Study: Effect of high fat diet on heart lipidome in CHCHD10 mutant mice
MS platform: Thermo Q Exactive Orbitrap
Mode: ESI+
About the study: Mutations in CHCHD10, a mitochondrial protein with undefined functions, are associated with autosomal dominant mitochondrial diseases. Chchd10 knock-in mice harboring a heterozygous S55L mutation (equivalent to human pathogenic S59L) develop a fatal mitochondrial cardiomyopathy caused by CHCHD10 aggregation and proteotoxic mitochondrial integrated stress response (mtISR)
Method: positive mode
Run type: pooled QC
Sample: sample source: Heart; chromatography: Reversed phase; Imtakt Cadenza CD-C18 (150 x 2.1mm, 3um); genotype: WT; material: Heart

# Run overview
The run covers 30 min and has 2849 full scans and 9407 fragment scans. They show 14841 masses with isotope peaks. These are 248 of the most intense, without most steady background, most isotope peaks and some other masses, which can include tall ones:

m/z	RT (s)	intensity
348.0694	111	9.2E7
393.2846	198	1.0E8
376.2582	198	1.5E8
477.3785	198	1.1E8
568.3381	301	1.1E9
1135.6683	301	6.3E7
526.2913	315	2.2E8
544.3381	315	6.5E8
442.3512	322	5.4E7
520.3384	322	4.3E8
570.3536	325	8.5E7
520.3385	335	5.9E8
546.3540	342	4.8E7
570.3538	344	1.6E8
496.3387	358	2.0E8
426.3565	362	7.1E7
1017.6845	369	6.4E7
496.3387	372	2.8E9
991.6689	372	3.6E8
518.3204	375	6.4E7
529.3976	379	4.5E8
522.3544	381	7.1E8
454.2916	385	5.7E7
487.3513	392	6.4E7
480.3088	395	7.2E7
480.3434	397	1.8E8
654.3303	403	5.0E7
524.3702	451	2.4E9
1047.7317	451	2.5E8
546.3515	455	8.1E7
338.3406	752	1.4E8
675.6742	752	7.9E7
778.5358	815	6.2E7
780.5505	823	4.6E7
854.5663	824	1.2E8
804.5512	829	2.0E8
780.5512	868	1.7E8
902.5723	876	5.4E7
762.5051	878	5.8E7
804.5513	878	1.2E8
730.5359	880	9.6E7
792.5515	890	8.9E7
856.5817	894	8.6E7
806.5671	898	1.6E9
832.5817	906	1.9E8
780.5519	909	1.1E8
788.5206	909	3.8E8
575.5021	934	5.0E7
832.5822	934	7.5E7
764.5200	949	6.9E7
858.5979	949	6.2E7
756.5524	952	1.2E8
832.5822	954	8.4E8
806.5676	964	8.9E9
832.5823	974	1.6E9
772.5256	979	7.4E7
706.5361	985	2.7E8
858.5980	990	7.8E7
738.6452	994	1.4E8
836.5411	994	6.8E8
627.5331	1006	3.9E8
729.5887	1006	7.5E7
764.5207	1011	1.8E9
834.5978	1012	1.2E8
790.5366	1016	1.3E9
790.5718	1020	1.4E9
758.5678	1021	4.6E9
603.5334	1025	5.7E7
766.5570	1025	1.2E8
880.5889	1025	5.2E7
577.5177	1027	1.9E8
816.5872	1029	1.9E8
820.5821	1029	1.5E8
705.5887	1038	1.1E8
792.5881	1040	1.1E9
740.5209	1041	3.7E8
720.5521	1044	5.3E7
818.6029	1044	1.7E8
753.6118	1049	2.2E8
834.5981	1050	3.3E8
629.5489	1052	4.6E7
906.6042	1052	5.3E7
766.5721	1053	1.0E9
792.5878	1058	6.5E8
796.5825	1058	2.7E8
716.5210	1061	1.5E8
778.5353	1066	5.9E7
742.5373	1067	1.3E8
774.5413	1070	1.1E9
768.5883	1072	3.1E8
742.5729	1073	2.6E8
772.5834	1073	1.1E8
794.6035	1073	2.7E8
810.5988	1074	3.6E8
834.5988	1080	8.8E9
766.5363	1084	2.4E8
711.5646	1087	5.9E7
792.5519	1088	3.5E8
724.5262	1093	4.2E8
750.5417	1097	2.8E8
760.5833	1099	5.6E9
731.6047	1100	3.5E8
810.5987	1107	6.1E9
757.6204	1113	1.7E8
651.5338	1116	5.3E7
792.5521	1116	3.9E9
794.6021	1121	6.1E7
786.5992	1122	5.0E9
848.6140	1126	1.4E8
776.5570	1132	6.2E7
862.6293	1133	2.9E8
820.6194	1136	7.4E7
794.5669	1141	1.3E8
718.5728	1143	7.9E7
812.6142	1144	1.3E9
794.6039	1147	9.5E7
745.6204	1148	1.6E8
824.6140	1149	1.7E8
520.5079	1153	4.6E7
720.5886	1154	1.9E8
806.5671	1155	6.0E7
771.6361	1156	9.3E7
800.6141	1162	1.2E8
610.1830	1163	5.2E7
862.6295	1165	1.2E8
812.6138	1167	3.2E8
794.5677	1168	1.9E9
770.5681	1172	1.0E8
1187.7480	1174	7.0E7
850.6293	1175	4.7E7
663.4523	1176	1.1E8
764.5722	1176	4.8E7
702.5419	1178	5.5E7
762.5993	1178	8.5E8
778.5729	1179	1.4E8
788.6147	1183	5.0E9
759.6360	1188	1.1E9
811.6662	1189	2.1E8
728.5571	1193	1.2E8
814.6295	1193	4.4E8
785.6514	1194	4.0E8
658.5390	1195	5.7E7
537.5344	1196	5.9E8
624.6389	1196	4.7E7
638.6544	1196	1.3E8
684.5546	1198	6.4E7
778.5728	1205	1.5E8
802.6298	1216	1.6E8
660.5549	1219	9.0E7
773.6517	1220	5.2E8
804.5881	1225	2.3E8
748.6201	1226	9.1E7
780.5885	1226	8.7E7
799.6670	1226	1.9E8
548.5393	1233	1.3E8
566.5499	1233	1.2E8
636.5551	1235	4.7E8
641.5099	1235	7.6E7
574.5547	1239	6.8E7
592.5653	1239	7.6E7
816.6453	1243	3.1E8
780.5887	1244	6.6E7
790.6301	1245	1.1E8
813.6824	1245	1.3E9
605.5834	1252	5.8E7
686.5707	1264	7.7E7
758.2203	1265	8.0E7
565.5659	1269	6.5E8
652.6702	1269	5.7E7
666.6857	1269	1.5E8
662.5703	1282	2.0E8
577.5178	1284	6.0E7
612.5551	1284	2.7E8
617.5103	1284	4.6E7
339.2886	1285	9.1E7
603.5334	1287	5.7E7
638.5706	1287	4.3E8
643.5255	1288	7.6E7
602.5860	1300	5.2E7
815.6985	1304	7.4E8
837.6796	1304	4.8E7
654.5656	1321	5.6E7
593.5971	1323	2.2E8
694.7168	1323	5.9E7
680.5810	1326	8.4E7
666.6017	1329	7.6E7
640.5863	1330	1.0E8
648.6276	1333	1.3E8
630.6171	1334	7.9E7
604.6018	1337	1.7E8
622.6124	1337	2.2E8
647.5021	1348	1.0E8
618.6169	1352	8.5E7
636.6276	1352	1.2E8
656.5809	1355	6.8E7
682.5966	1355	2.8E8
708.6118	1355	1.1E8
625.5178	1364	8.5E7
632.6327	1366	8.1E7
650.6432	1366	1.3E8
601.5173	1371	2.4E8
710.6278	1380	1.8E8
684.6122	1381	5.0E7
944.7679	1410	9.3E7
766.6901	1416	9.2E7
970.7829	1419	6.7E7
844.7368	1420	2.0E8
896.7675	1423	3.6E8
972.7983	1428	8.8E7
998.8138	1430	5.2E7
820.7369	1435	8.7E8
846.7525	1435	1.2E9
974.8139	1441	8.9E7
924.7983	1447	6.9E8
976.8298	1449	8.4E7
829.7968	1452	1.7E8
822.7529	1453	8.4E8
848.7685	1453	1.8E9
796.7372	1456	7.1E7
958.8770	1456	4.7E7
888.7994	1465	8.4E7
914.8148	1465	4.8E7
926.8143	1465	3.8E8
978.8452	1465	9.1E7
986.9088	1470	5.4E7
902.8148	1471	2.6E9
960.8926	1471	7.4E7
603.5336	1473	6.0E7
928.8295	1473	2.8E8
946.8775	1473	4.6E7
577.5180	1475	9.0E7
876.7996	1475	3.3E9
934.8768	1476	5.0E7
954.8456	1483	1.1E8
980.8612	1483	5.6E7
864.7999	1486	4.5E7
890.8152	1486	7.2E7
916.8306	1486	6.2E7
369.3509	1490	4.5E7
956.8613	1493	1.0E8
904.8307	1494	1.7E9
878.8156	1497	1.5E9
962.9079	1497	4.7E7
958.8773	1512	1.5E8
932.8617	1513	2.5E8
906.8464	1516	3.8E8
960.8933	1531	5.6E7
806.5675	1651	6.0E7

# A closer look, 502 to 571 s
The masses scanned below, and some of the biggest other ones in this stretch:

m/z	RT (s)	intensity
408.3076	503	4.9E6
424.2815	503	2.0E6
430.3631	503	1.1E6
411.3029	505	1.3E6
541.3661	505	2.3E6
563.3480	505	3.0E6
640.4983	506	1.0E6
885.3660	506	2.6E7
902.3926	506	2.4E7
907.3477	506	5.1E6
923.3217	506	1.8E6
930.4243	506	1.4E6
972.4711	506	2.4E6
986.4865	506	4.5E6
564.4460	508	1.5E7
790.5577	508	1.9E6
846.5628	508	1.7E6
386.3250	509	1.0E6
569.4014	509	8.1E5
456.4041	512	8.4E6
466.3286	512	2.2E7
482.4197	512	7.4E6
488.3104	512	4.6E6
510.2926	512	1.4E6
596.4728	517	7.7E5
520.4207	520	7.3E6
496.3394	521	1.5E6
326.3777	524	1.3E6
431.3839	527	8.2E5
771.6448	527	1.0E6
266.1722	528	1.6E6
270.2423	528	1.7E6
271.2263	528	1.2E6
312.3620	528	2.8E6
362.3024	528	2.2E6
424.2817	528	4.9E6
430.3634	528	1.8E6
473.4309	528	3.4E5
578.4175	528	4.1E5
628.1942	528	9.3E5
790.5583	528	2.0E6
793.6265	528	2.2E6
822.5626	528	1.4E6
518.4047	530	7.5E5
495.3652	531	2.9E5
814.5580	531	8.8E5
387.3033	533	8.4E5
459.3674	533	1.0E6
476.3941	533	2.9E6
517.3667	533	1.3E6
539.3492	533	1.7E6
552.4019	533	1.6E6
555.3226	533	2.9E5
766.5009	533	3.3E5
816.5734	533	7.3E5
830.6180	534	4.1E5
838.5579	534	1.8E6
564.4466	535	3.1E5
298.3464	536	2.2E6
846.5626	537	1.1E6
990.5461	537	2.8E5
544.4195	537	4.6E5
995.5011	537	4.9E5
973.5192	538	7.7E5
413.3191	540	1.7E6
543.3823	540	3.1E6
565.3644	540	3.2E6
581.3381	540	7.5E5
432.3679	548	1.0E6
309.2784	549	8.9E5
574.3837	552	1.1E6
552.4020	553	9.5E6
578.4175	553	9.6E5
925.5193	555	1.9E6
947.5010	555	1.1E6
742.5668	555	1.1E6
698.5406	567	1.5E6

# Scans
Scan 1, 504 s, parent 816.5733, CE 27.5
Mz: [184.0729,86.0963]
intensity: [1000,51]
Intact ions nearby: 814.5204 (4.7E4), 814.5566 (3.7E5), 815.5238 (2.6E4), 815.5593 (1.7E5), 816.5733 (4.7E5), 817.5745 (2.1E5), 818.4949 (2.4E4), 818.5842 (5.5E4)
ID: Likely the lipid PC 36:3;O2 (C44H82NO10P, [M+H]+). (p = 0.79).
Assigned peaks:
86.0963: C5H12N+

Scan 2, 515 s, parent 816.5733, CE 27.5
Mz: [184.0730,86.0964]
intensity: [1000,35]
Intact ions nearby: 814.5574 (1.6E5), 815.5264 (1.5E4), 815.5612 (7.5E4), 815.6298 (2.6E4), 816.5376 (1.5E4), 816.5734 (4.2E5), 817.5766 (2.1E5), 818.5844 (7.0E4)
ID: Likely the lipid PC 36:3;O2 (C44H82NO10P, [M+H]+). (p = 0.74)

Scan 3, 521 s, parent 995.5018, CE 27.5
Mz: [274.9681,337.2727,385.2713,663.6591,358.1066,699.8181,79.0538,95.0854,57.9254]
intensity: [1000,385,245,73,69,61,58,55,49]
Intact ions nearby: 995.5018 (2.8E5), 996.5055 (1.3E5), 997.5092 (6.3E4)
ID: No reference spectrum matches. No confident formula. Small ions: 95.0854 C7H11+, 79.0538 C6H7+.

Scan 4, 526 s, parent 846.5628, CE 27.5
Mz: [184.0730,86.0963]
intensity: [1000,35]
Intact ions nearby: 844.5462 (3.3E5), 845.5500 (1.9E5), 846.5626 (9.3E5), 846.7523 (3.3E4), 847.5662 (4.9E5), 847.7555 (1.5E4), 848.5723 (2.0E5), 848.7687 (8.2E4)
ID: A weak lead: PC 40:7;O2, C48H82NO10P, [M+H-H2O]+. (p = 0.65)

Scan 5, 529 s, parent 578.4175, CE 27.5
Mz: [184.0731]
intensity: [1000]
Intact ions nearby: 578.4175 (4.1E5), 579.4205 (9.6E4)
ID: Likely the lipid PC O-22:1 (C30H60NO7P, [M+H]+). (p = 0.86)

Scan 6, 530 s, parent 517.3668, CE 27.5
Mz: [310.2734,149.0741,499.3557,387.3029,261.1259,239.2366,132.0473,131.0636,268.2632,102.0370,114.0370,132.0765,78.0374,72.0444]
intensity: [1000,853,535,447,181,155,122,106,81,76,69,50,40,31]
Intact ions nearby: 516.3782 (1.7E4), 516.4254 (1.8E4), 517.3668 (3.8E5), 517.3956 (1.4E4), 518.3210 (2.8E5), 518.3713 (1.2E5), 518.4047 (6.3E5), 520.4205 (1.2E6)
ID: C27H53N2O5S+; most likely C27H52N2O5S as [M+H]+. No structure assigned. (p = 0.97). Class: Fatty Acyls.
Possible structures for C27H52N2O5S [M+H]+ (probability):
CCCCCCCCCCCCCCCC(=O)SCCNC(=O)CCNC(=O)C(O)C(C)(C)CO (in silico) (0.14)
CC(C)CCCCCCCCCCCCC(=O)SCCNC(=O)CCNC(=O)C(O)C(C)(C)CO (in silico) (0.03)
other (0.83)
Assigned peaks:
499.3557: C27H51N2O4S+ (loss of H2O)
387.3029: C21H43N2O2S+
310.2734: C19H36NO2+
268.2632: C17H34NO+
261.1259: C11H21N2O3S+
239.2366: C16H31O+
149.0741: C5H13N2OS+
132.0473: C5H10NOS+
131.0636: C5H11N2S+
114.0370: C5H8NS+
102.0370: C4H8NS+

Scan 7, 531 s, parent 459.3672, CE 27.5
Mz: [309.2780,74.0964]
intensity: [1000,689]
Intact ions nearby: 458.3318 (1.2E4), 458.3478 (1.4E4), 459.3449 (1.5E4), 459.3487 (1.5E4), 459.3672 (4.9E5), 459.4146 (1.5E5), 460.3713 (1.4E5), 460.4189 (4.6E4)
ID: A weak lead: FA 18:1 ester of tetraethylene glycol, C26H50O6, [M+H]+. (p = 0.53).
Assigned peaks:
309.2780: C20H37O2+

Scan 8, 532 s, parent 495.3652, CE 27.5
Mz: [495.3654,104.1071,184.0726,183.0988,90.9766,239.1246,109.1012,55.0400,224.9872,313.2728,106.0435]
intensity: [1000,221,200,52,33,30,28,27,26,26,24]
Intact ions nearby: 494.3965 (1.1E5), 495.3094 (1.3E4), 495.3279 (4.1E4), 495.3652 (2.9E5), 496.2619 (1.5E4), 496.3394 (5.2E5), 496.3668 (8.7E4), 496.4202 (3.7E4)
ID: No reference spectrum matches. No confident formula. Small ions: 109.1012 C8H13+, 104.1071 C5H14NO+. Commonly read as 104.1071 (choline), though other structures fit.

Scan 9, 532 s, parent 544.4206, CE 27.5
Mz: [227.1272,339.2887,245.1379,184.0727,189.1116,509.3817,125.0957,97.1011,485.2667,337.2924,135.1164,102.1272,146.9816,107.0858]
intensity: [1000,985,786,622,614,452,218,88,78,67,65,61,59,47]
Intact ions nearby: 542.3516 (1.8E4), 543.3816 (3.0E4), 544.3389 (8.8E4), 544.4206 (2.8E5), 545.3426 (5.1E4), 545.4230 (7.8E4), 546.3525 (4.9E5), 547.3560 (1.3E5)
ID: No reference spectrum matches. Candidate ion formulas, none certain: C30H58NO7+ 0.66. If C30H58NO7+: fragment formulas: 509.3817 C30H53O6+, 339.2887 C21H39O3+, 245.1379 C12H21O5+, 227.1272 C12H19O4+, 189.1116 C9H17O4+, 135.1164 C10H15+, 125.0957 C8H13O+, 107.0858 C8H11+, 102.1272 C6H16N+, 97.1011 C7H13+.

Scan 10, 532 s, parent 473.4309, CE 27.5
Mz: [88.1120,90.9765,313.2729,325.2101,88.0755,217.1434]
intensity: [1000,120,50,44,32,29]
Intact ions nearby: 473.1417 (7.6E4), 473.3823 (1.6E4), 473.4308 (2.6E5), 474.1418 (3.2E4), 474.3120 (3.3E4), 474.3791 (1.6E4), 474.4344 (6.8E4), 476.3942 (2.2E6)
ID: A weak lead: CAR 20:0, C27H53NO4, [M+NH4]+. This ion alone may not settle the call. (p = 0.53).
Assigned peaks:
313.2729: C19H37O3+
88.1120: C5H14N+

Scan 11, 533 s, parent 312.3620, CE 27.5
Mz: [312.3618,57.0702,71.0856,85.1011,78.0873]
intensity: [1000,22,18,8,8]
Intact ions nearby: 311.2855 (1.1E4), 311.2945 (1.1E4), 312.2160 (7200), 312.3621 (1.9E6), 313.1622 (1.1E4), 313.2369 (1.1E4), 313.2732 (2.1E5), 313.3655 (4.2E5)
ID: Composition C21H46N+; not identified further. (p = 0.99). Class: Organonitrogen compounds.
Assigned peaks:
312.3618: precursor
85.1011: C6H13+
71.0856: C5H11+
57.0702: C4H9+

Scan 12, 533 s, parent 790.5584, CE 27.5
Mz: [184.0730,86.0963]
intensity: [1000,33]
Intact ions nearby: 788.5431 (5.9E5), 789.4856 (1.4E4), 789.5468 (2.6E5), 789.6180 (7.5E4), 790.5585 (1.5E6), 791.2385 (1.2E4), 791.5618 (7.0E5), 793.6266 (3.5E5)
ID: C42H81NO10P+; most likely C42H80NO10P as [M+H]+. No structure assigned. (p = 0.94) Class: Glycerophospholipids.

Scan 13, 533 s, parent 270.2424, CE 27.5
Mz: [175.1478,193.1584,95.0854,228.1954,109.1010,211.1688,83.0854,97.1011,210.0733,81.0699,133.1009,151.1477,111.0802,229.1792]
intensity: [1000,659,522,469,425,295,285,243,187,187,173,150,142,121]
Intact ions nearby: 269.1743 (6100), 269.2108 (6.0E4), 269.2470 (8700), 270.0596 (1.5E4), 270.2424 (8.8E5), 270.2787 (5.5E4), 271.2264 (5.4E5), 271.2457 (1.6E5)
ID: Composition C16H32NO2+; not identified further. (p = 0.90).
Assigned peaks:
228.1954: C13H26NO2+ (loss of C3H6)
211.1688: C13H23O2+ (loss of C3H9N)
193.1584: C13H21O+
175.1478: C13H19+
151.1477: C11H19+
133.1009: C10H13+
111.0802: C7H11O+
109.1010: C8H13+
97.1011: C7H13+
95.0854: C7H11+
83.0854: C6H11+
81.0699: C6H9+

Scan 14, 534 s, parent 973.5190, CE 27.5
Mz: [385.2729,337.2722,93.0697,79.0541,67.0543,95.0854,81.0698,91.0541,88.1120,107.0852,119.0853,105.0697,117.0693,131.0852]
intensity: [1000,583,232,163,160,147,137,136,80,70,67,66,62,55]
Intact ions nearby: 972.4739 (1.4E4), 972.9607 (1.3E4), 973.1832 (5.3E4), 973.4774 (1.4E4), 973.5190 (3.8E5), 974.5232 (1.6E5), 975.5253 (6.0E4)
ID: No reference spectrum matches. No confident formula. Small ions: 131.0852 C10H11+, 119.0853 C9H11+, 117.0693 C9H9+, 107.0852 C8H11+, 105.0697 C8H9+, 95.0854 C7H11+, 93.0697 C7H9+, 91.0541 C7H7+, 88.1120 C5H14N+, 81.0698 C6H9+, 79.0541 C6H7+, 67.0543 C5H7+.

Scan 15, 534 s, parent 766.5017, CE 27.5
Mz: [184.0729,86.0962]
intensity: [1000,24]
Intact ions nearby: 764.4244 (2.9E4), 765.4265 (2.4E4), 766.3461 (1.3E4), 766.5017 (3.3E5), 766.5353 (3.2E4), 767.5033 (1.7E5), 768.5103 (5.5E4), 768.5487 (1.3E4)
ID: A weak lead: PC 34:6;O, C42H72NO9P, [M+H]+. (p = 0.55)

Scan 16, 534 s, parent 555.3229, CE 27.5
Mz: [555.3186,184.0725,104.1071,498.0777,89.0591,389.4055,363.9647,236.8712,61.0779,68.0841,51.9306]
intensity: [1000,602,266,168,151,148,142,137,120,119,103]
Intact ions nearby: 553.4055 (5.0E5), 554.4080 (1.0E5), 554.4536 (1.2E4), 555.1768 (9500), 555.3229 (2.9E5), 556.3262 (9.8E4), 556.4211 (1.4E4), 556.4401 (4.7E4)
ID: Appears at about the same time as scan 6, and together they fit one molecule, C27H52N2O5S, as [M+H]+ there and [M+K]+ here. Going by this scan only: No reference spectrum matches. No confident formula. Small ions: 104.1071 C5H14NO+, 89.0591 C4H9O2+. Commonly read as 104.1071 (choline), 89.0591 (polyethylene glycol unit), though other structures fit.

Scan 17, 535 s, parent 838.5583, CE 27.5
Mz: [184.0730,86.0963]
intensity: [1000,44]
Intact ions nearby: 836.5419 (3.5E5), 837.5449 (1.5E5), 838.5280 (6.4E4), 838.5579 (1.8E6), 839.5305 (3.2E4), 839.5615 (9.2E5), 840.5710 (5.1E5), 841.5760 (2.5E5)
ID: Composition C46H81NO10P+; not identified further. (p = 0.97). Class: Glycerophospholipids.
Assigned peaks:
86.0963: C5H12N+

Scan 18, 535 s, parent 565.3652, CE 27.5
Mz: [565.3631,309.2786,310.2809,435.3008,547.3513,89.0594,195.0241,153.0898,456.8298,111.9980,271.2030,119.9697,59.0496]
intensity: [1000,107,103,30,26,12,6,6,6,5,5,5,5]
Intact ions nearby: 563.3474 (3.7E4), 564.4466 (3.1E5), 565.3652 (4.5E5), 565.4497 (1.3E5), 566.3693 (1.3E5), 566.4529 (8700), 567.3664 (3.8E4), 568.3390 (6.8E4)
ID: C29H54N2NaO5S+; most likely C29H54N2O5S as [M+Na]+. No structure assigned. (p = 0.89). Class: Fatty Acyls. This ion alone may not settle the call.
Assigned peaks:
565.3631: precursor
547.3513: C29H52N2NaO4S+ (loss of H2O)
435.3008: C23H44N2NaO2S+
309.2786: C20H37O2+
271.2030: C17H28NaO+
153.0898: C9H13O2+
59.0496: C3H7O+

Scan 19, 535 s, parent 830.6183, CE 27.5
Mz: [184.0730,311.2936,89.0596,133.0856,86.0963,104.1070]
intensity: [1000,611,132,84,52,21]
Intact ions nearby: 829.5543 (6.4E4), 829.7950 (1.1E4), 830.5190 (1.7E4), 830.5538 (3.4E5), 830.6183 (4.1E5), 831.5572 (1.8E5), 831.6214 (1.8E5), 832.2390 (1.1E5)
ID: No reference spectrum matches. No confident formula. Small ions: 133.0856 C6H13O3+, 89.0596 C4H9O2+, 86.0963 C5H12N+.

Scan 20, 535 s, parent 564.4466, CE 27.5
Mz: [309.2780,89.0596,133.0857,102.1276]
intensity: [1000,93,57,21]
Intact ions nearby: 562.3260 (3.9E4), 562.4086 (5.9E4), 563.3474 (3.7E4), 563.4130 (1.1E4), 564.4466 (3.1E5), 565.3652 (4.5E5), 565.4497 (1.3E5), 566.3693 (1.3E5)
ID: Likely CCCCCCCCC=CCCCCCCCC(=O)OCCOCCOCCOCCOCCOCCO or a close isomer (C30H58O8, [M+NH4]+). (p = 0.72). Class: Fatty Acyls.
Assigned peaks:
309.2780: C20H37O2+

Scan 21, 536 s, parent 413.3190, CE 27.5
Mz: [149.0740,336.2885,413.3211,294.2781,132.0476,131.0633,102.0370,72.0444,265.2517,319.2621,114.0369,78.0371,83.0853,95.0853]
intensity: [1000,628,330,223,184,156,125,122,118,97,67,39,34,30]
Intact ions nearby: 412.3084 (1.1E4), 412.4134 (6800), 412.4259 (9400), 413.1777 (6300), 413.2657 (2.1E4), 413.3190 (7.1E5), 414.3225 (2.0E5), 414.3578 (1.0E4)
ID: C23H45N2O2S+; most likely C23H44N2O2S as [M+H]+. No structure assigned. (p = 0.89).
Possible structures for C23H44N2O2S [M+H]+ (probability):
CCCCCCCCC=CCCCCCCCC(=O)NCCC(=O)NCCS (in silico) (0.18)
other (0.82)
Assigned peaks:
413.3211: precursor
336.2885: C21H38NO2+ (loss of C2H7NS)
319.2621: C21H35O2+
294.2781: C19H36NO+
265.2517: C18H33O+
149.0740: C5H13N2OS+
132.0476: C5H10NOS+
131.0633: C5H11N2S+
114.0369: C5H8NS+
102.0370: C4H8NS+
72.0444: C3H6NO+

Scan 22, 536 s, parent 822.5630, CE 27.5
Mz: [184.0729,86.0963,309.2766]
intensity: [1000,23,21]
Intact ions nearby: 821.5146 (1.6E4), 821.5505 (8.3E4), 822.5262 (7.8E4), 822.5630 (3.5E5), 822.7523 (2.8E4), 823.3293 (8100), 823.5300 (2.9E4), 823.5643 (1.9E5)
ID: Likely the lipid PC 38:6;O (C46H80NO9P, [M+H]+). (p = 0.89)

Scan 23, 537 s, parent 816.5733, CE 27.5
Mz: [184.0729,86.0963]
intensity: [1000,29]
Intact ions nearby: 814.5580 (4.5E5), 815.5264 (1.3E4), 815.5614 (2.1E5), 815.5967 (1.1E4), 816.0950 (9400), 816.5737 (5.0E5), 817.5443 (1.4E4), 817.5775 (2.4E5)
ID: Likely the lipid PC 36:3;O2 (C44H82NO10P, [M+H]+). (p = 0.88)

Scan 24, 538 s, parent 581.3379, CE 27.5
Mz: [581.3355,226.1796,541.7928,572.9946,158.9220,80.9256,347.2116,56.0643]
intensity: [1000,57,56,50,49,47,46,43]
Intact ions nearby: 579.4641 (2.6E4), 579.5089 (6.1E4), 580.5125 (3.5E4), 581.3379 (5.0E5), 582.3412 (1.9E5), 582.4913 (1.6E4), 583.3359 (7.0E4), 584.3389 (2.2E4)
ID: Comes out with scan 18, and the two masses fit one molecule, C29H54N2O5S, as [M+Na]+ there and [M+K]+ here. So this ion is probably C29H54KN2O5S+.

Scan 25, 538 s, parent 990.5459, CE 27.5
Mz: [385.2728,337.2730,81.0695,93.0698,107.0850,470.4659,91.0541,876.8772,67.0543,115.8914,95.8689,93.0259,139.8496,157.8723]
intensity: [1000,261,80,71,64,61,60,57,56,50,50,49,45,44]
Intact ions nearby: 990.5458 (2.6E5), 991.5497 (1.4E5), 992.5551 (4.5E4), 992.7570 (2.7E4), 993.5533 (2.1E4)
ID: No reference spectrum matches. No confident formula. Small ions: 107.0850 C8H11+, 93.0698 C7H9+, 91.0541 C7H7+, 81.0695 C6H9+, 67.0543 C5H7+.

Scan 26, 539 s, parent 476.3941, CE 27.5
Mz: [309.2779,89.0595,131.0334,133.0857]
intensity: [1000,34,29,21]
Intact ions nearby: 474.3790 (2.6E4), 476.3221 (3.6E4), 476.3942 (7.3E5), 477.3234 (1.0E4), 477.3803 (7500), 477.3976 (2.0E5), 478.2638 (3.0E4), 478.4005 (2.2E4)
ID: Comes out with scan 7, and the two masses fit one molecule, C26H50O6, as [M+H]+ there and [M+NH4]+ here. So this ion is probably C26H54NO6+.

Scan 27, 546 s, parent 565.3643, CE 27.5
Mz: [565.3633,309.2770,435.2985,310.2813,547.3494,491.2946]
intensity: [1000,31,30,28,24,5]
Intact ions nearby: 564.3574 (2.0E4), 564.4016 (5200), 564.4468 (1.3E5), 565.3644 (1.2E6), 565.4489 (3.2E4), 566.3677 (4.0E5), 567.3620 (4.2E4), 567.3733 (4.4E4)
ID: C29H54N2NaO5S+; most likely C29H54N2O5S as [M+Na]+. No structure assigned. (p = 0.89). Class: Fatty Acyls. This ion alone may not settle the call.
Assigned peaks:
565.3633: precursor
309.2770: C18H38NaO2+

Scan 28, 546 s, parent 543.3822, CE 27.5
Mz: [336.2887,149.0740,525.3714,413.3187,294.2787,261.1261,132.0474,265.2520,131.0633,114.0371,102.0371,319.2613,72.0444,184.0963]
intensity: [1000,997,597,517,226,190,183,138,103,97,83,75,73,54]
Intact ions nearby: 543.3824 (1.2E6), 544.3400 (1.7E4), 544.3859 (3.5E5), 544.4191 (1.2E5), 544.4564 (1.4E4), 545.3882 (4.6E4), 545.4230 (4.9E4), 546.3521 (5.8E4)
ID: Elutes with scan 18, and together they fit one molecule, C29H54N2O5S, as [M+Na]+ there and [M+H]+ here. The ion is then C29H55N2O5S+.
Possible structures for C29H54N2O5S [M+H]+ (probability):
CCCCCCCCC=CCCCCCCCC(=O)SCCNC(=O)CCNC(=O)C(O)C(C)(C)CO (in silico) (0.17)
other (0.83)
Assigned peaks:
525.3714: C29H53N2O4S+ (loss of H2O)
413.3187: C23H45N2O2S+
336.2887: C21H38NO2+
294.2787: C19H36NO+
265.2520: C18H33O+
184.0963: C9H14NO3+
149.0740: C5H13N2OS+
132.0474: C5H10NOS+
131.0633: C5H11N2S+
114.0371: C5H8NS+
102.0371: C4H8NS+
72.0444: C3H6NO+

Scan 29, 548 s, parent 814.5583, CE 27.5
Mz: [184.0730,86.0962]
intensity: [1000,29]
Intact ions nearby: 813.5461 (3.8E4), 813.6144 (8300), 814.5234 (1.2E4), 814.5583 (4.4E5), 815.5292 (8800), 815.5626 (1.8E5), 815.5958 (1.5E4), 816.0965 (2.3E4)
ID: Composition C44H81NO10P+; not identified further. (p = 0.91). Class: Glycerophospholipids.
Possible structures (probability):
p-isopgf2-pc, CCCCCCCCCCCCCCCC(=O)OCC(COP(=O)([O-])OCC[N+](C)(C)C)OC(=O)CCCC=CCC1C(O)CC(O)C1C=CC(O)CCCCC as [M+H-H2O]+ (0.24)
CCCCCCCCCCCCCCC=COCC(COP(=O)([O-])OCC[N+](C)(C)C)OC(=O)CCCC=CCC1C(O)CC(=O)C1C=CC(O)CCCCC as [M+H]+ (0.04)
CCCCCCCCCCCCCCC=COCC(COP(=O)([O-])OCC[N+](C)(C)C)OC(=O)CCCC=CCC1C(=O)CC(O)C1C=CC(O)CCCCC as [M+H]+ (0.03)
other (0.69)

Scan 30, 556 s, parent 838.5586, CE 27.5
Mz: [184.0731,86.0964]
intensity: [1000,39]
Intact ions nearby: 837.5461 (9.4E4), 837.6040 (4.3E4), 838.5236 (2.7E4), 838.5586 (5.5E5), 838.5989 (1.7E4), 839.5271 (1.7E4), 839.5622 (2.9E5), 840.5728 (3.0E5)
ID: Tentatively PC(MonoMe(11,3)/MonoMe(11,3)), CCCc1cc(C)c(CCCCCCCCCCC(=O)OCC(COP(=O)(O)OCC[N+](C)(C)C)OC(=O)CCCCCCCCCCc2oc(CCC)cc2C)o1 or a related isomer (C46H81NO10P, [M]+). (p = 0.52) Class: Glycerophospholipids.

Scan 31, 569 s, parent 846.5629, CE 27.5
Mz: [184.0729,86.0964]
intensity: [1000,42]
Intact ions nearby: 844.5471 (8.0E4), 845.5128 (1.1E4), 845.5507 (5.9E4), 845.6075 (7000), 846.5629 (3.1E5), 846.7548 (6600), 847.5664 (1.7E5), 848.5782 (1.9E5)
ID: Likely the lipid PC 40:8;O (C48H80NO9P, [M+H]+). (p = 0.72).
Assigned peaks:
86.0964: C5H12N+

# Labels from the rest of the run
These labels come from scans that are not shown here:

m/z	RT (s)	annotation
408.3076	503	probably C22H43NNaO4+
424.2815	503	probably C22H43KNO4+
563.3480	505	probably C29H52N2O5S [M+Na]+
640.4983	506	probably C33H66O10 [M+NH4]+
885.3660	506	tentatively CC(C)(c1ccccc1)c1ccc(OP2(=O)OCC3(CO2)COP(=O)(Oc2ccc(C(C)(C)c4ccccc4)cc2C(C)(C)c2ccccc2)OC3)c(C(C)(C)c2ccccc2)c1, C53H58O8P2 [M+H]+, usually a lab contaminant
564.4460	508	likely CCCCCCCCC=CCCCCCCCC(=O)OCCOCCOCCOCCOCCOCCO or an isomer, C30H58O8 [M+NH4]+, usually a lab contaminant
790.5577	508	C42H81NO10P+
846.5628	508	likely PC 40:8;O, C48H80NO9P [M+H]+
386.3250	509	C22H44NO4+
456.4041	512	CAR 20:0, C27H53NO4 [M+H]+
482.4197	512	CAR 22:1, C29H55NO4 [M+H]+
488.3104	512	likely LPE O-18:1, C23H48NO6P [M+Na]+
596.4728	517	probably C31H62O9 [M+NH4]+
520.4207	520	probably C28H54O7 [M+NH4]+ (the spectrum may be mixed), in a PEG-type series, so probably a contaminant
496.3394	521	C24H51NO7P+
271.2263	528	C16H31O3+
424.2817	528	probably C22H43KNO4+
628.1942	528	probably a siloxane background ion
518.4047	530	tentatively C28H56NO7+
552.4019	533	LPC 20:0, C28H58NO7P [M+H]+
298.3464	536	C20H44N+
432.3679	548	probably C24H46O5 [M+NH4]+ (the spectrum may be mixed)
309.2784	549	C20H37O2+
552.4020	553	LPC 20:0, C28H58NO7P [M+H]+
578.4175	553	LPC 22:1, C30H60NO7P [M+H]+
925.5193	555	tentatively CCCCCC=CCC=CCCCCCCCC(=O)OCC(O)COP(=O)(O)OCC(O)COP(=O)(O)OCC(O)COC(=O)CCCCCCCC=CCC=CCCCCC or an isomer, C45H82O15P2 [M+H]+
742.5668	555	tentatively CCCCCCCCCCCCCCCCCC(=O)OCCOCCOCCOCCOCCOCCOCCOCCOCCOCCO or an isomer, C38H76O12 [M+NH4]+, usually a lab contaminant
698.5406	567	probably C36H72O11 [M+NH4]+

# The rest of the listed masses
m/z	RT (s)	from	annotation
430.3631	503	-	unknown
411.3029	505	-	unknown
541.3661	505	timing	probably [M+H]+ of the molecule that gives 563.3480 (C29H52N2O5S)
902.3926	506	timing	probably [M+NH4]+ of the molecule that gives 885.3660 (C53H58O8P2), usually a lab contaminant
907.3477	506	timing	probably [M+Na]+ of the molecule that gives 885.3660 (C53H58O8P2), usually a lab contaminant
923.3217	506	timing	probably [M+K]+ of the molecule that gives 885.3660 (C53H58O8P2), usually a lab contaminant
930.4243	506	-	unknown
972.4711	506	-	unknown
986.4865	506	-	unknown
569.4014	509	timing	probably [M+Na]+ of the molecule that gives 564.4460 (likely CCCCCCCCC=CCCCCCCCC(=O)OCCOCCOCCOCCOCCOCCO or an isomer), usually a lab contaminant
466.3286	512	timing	probably [M+H]+ of the molecule that gives 488.3104 (likely LPE O-18:1)
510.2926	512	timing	probably [M+2Na-H]+ of the molecule that gives 488.3104 (likely LPE O-18:1)
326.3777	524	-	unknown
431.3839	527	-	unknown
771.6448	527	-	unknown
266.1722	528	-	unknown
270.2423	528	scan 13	C16H32NO2+
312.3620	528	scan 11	C21H46N+
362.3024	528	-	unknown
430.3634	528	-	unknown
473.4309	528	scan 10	tentatively CAR 20:0, C27H53NO4 [M+NH4]+
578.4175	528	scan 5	likely PC O-22:1, C30H60NO7P [M+H]+
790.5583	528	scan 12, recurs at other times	probably C42H80NO10P [M+H]+ (perhaps background, or a peak's tail)
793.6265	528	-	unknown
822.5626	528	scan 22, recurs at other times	likely PC 38:6;O, C46H80NO9P [M+H]+ (perhaps background, or a peak's tail)
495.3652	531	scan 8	unknown
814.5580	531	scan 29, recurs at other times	C44H81NO10P+ (perhaps background, or a peak's tail)
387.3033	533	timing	probably an in-source fragment of the molecule that gives 517.3667 (C27H52N2O5S)
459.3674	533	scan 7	tentatively FA 18:1 ester of tetraethylene glycol, C26H50O6 [M+H]+, usually a lab contaminant
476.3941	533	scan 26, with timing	probably [M+NH4]+ of the molecule that gives 459.3674 (tentatively FA 18:1 ester of tetraethylene glycol), usually a lab contaminant
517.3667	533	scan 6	probably C27H52N2O5S [M+H]+
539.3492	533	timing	probably [M+Na]+ of the molecule that gives 517.3667 (C27H52N2O5S)
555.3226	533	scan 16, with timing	probably [M+K]+ of the molecule that gives 517.3667 (C27H52N2O5S)
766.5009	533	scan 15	tentatively PC 34:6;O, C42H72NO9P [M+H]+
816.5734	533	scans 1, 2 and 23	likely PC 36:3;O2, C44H82NO10P [M+H]+
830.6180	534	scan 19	unknown
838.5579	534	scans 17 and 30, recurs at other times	tentatively PC(MonoMe(11,3)/MonoMe(11,3)) or an isomer, C46H81NO10P [M]+ (perhaps background, or a peak's tail)
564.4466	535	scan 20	likely CCCCCCCCC=CCCCCCCCC(=O)OCCOCCOCCOCCOCCOCCO or an isomer, C30H58O8 [M+NH4]+, usually a lab contaminant
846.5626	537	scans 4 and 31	likely PC 40:8;O, C48H80NO9P [M+H]+
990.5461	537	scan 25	unknown
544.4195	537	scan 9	unknown
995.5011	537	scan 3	unknown
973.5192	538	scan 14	unknown
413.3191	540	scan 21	probably C23H44N2O2S [M+H]+
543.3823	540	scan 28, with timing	probably [M+H]+ of the molecule that gives 565.3644 (C29H54N2O5S)
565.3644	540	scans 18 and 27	probably C29H54N2O5S [M+Na]+
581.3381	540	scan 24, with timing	probably [M+K]+ of the molecule that gives 565.3644 (C29H54N2O5S)
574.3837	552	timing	probably [M+Na]+ of the molecule that gives 552.4020 (LPC 20:0)
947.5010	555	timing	probably [M+Na]+ of the molecule that gives 925.5193 (C45H82O15P2)

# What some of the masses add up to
- At 505 s, 2 masses probably come from one molecule, C29H52N2O5S: 563.3480 [M+Na]+ and 541.3661 [M+H]+.
- At 506 s, 4 masses probably come from one molecule, tentatively CC(C)(c1ccccc1)c1ccc(OP2(=O)OCC3(CO2)COP(=O)(Oc2ccc(C(C)(C)c4ccccc4)cc2C(C)(C)c2ccccc2)OC3)c(C(C)(C)c2ccccc2)c1 (C53H58O8P2), usually a lab contaminant: 885.3660 [M+H]+, 907.3477 [M+Na]+, 902.3926 [M+NH4]+ and 923.3217 [M+K]+.
- At 508 s, 2 masses probably come from one molecule, likely CCCCCCCCC=CCCCCCCCC(=O)OCCOCCOCCOCCOCCOCCO or an isomer (C30H58O8), usually a lab contaminant: 564.4460 [M+NH4]+ and 569.4014 [M+Na]+.
- At 512 s, 3 masses probably come from one molecule, likely LPE O-18:1 (C23H48NO6P): 488.3104 [M+Na]+, 466.3286 [M+H]+ and 510.2926 [M+2Na-H]+.
- At 533 s, 2 masses probably come from one molecule, tentatively FA 18:1 ester of tetraethylene glycol (C26H50O6), usually a lab contaminant: 459.3674 [M+H]+ and 476.3941 [M+NH4]+.
- At 533 s, 4 masses probably come from one molecule, C27H52N2O5S: 517.3667 [M+H]+, 539.3492 [M+Na]+, 555.3226 [M+K]+ and 387.3033 fragment.
- At 540 s, 3 masses probably come from one molecule, C29H54N2O5S: 565.3644 [M+Na]+, 543.3823 [M+H]+ and 581.3381 [M+K]+.
- At 553 s, 2 masses probably come from one molecule, LPC 20:0 (C28H58NO7P): 552.4020 [M+H]+ and 574.3837 [M+Na]+.
- At 555 s, 2 masses probably come from one molecule, tentatively CCCCCC=CCC=CCCCCCCCC(=O)OCC(O)COP(=O)(O)OCC(O)COP(=O)(O)OCC(O)COC(=O)CCCCCCCC=CCC=CCCCCC or an isomer (C45H82O15P2): 925.5193 [M+H]+ and 947.5010 [M+Na]+.